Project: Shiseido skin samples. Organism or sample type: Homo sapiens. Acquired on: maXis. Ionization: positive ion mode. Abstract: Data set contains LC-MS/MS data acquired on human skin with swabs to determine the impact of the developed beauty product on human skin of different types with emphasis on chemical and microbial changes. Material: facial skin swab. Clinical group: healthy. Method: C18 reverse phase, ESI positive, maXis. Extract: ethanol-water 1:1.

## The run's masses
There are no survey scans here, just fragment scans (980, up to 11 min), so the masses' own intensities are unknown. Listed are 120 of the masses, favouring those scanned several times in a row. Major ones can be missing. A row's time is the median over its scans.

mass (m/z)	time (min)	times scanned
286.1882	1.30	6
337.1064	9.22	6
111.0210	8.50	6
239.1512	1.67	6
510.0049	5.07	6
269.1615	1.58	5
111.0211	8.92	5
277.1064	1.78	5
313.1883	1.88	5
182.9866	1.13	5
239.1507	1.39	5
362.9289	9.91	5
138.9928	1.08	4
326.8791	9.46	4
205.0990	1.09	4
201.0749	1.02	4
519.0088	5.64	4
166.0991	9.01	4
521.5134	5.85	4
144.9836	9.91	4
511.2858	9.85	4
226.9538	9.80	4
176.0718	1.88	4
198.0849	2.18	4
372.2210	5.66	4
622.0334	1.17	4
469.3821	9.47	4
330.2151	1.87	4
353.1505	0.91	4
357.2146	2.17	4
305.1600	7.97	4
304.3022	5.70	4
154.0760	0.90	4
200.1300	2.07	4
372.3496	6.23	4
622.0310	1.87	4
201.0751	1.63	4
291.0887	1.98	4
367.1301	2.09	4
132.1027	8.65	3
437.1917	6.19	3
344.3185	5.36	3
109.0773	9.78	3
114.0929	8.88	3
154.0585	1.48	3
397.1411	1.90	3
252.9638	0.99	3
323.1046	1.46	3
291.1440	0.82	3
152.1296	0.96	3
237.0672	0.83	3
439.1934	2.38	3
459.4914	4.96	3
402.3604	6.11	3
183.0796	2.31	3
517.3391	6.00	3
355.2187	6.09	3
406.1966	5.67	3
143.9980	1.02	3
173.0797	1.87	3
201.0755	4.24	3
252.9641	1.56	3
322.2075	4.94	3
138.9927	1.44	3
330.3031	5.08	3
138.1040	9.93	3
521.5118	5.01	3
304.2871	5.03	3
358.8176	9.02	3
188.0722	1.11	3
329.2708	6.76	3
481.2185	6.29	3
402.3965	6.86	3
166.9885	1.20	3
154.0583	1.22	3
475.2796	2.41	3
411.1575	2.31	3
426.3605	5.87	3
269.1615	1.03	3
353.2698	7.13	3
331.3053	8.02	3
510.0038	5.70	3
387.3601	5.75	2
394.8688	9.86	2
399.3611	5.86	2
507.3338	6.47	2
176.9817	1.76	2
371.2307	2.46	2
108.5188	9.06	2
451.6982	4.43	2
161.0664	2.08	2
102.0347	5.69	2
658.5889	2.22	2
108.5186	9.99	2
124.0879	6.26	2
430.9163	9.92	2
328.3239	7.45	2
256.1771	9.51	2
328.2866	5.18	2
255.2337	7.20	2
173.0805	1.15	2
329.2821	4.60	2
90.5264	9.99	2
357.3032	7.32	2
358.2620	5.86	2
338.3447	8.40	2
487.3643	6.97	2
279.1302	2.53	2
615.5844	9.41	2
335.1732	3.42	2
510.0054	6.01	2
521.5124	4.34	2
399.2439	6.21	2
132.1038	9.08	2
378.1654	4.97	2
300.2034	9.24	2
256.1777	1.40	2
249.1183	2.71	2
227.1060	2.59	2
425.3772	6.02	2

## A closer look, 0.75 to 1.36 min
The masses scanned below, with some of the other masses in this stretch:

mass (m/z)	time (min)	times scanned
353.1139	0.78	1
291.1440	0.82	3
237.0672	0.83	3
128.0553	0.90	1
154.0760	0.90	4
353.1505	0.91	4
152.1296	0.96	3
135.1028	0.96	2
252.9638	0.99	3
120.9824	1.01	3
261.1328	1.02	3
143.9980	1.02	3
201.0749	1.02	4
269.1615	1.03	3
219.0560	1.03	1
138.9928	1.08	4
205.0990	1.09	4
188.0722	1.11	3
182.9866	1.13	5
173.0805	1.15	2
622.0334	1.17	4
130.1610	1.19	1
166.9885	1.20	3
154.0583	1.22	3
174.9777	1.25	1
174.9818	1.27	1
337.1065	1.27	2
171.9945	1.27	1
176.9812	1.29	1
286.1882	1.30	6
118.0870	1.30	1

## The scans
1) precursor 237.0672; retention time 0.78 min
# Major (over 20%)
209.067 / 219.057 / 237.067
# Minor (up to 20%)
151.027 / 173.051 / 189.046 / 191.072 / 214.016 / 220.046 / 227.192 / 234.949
Best ion formula, uncertain: C14H9N2O2+. A better scan would help confirm this.

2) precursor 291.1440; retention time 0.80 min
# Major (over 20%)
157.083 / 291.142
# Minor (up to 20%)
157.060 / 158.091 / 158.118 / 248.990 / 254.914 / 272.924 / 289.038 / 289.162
Best ion formula, uncertain: C11H24NaO7+. This ion alone may not settle the call.
Peaks:
291.142: precursor
157.083: C6H14NaO3+

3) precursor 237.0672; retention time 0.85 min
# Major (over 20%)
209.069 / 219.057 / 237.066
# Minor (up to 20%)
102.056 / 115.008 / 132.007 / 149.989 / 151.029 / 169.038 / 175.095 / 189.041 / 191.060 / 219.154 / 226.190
Likely formula C14H8N2O2 ([M+H]+, ion C14H9N2O2+). A better scan would help confirm this.
Peaks:
237.066: precursor
209.069: C13H9N2O+ (loss of CO)
191.060: C13H7N2+ (loss of CH2O2)
Chance of each structure for C14H8N2O2 [M+H]+:
22% O=c1[nH]c2cc3c4c(cccc4c2[nH]c1=O)C=C3
9% O=c1ccc2nc(O)cc3c4ccccc4n1c23
7% O=c1cccc(C#CC#Cc2cccc(=O)[nH]2)[nH]1
62% not listed

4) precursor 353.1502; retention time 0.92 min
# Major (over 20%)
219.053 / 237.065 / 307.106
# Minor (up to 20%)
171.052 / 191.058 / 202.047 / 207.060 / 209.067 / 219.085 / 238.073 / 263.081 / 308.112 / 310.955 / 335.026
Likely formula C20H20N2O4 ([M+H]+, ion C20H21N2O4+). A better scan would help confirm this.
Peaks:
307.106: C18H15N2O3+ (loss of C2H6O)
263.081: C16H11N2O2+ (loss of C4H10O2)
237.065: C14H9N2O2+

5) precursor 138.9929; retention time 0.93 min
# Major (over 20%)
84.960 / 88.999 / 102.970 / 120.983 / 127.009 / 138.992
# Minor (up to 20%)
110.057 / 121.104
Probably not a sample metabolite as such: calcium adduct ion, CaCH7O5+.

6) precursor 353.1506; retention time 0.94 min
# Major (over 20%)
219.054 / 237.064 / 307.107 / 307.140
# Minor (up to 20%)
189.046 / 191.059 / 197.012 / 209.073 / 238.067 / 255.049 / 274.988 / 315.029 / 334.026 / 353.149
Best ion formula, uncertain: C20H21N2O4+.
Peaks:
353.149: precursor
307.107: C18H15N2O3+ (loss of C2H6O)
237.064: C14H9N2O2+
209.073: C13H9N2O+
191.059: C13H7N2+

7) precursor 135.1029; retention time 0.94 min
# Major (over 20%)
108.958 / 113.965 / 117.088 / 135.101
Composition C6H15O3+; not identified further. A better scan would help confirm this.

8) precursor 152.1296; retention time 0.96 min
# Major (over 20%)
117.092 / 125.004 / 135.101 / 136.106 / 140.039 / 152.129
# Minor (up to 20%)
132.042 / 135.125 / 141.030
Likely formula C6H14O3 ([M+NH4]+, ion C6H18NO3+). A better scan would help confirm this.
Peaks:
152.129: precursor
135.101: C6H15O3+ (loss of NH3)
117.092: C6H13O2+ (loss of H2O + NH3)
Chance of each structure for C6H14O3 [M+NH4]+:
32% 2-(2-Ethoxyethoxy)ethanol, CCOCCOCCO
3% Diglyme, COCCOCCOC
65% not listed

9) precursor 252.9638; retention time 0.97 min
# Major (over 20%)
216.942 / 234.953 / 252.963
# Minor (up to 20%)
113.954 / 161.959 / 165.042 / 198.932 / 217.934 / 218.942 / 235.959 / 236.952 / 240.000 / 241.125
Reads as inorganic or metal-containing ion.

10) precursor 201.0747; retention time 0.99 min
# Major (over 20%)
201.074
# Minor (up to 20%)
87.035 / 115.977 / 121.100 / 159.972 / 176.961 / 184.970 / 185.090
Reads as inorganic or metal-containing ion. A better scan would help confirm this.

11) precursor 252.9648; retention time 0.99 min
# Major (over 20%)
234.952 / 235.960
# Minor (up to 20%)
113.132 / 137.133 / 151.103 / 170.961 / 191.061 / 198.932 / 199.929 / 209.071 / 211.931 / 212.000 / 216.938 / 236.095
Reads as inorganic or metal-containing ion.

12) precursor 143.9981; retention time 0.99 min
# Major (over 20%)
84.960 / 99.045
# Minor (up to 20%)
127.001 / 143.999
Reads as inorganic or metal-containing ion. A better scan would help confirm this.

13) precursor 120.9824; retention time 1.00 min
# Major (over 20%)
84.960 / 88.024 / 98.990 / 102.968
Reads as inorganic or metal-containing ion. A better scan would help confirm this.

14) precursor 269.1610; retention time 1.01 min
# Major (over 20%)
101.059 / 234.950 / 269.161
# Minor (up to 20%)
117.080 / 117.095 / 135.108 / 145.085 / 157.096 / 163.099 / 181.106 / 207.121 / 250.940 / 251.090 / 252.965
Best ion formula, uncertain: C11H25O7+. This ion alone may not settle the call.

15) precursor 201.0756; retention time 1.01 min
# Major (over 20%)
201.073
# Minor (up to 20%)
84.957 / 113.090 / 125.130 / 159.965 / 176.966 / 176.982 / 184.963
Reads as inorganic or metal-containing ion. A better scan would help confirm this.

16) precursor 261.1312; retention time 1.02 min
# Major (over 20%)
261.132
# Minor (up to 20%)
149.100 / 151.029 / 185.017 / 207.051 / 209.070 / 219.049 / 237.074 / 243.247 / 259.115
Best ion formula, uncertain: C10H22NaO6+. This ion alone may not settle the call.

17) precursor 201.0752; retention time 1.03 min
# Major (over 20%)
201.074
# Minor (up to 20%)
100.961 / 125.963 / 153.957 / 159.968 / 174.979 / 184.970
Reads as inorganic or metal-containing ion. A better scan would help confirm this.

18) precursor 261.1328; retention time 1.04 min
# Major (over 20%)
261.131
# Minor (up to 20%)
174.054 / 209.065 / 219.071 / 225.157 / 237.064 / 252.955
Best ion formula, uncertain: C10H22NaO6+. This ion alone may not settle the call.

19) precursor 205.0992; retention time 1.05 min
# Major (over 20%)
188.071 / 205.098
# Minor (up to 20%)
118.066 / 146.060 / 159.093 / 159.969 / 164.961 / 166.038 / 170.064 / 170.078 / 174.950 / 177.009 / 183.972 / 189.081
Likely Tryptophan, NC(Cc1c[nH]c2ccccc12)C(=O)O (C11H12N2O2, [M+H]+). A better scan would help confirm this.
Peaks:
205.098: precursor
188.071: C11H10NO2+ (loss of NH3)
146.060: C9H8NO+ (loss of C2H5NO)
118.066: C8H8N+ (*c1c[nH]c2ccccc12)
Chance of each structure for C11H12N2O2 [M+H]+:
71% Tryptophan, NC(Cc1c[nH]c2ccccc12)C(=O)O
29% not listed

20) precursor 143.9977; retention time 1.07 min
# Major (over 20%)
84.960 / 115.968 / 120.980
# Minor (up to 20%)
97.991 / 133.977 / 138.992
Reads as inorganic or metal-containing ion. A better scan would help confirm this.

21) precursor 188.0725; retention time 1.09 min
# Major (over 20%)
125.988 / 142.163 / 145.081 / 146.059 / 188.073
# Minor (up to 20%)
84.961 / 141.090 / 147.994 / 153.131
Elutes with scan 19, and the two masses fit one molecule, C11H12N2O2, as [M+H]+ there and [M+H-NH3]+ here. So this ion is probably C11H10NO2+.

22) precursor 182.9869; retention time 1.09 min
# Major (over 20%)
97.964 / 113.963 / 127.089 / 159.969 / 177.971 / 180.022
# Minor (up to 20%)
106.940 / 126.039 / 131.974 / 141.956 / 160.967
Reads as inorganic or metal-containing ion.

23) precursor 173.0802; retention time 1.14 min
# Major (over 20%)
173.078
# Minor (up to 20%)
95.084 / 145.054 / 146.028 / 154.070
Best ion formula, uncertain: C6H14NaO4+. This ion alone may not settle the call.

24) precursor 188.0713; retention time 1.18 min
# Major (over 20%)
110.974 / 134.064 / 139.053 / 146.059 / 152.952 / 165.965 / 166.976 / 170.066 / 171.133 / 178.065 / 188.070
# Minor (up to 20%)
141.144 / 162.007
Comes out with scan 19, and the two masses fit one molecule, C11H12N2O2, as [M+H]+ there and [M+H-NH3]+ here. That would make the ion C11H10NO2+.

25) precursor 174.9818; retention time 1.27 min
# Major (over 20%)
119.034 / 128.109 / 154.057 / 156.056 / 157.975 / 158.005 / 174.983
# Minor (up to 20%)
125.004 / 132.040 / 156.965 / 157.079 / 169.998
Reads as inorganic or metal-containing ion. A better scan would help confirm this.

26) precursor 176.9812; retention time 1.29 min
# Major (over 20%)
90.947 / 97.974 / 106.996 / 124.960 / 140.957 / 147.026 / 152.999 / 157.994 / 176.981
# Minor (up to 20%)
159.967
Reads as inorganic or metal-containing ion. A better scan would help confirm this.

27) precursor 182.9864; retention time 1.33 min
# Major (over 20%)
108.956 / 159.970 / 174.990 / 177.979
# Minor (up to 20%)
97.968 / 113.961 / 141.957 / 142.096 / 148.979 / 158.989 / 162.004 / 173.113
Reads as inorganic or metal-containing ion.

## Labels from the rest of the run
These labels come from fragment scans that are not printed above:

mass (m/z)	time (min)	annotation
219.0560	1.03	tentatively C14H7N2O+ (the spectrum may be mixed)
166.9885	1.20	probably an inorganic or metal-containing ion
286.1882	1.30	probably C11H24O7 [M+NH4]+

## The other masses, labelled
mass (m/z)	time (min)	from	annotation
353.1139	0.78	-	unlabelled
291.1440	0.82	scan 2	tentatively C11H24NaO7+
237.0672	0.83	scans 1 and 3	probably C14H8N2O2 [M+H]+
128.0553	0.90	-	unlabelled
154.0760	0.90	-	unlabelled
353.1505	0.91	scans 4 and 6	probably C20H20N2O4 [M+H]+
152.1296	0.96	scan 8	probably C6H14O3 [M+NH4]+
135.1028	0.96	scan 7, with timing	probably [M+H]+ of the molecule that gives 152.1296 (C6H14O3)
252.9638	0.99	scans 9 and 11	probably an inorganic or metal-containing ion
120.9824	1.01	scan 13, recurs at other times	probably an inorganic or metal-containing ion (perhaps background, or a peak's tail)
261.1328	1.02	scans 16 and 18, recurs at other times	tentatively C10H22NaO6+ (perhaps background, or a peak's tail)
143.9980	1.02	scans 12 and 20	probably an inorganic or metal-containing ion
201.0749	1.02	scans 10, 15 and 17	probably an inorganic or metal-containing ion
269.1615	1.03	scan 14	tentatively C11H25O7+
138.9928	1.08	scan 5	probably a calcium adduct ion
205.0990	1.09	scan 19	likely Tryptophan, C11H12N2O2 [M+H]+
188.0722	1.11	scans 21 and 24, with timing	probably [M+H-NH3]+ of the molecule that gives 205.0990 (likely Tryptophan)
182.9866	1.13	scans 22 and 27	probably an inorganic or metal-containing ion
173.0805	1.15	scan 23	tentatively C6H14NaO4+
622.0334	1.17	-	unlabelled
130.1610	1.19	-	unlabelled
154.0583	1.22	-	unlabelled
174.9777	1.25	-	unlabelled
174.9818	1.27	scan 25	probably an inorganic or metal-containing ion
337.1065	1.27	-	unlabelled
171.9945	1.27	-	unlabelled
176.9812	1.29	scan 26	probably an inorganic or metal-containing ion
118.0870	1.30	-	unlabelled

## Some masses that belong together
- At 0.96 min, 2 masses probably come from one molecule, C6H14O3: 152.1296 [M+NH4]+ and 135.1028 [M+H]+.
- At 1.09 min, 2 masses probably come from one molecule, likely Tryptophan (C11H12N2O2): 205.0990 [M+H]+ and 188.0722 [M+H-NH3]+.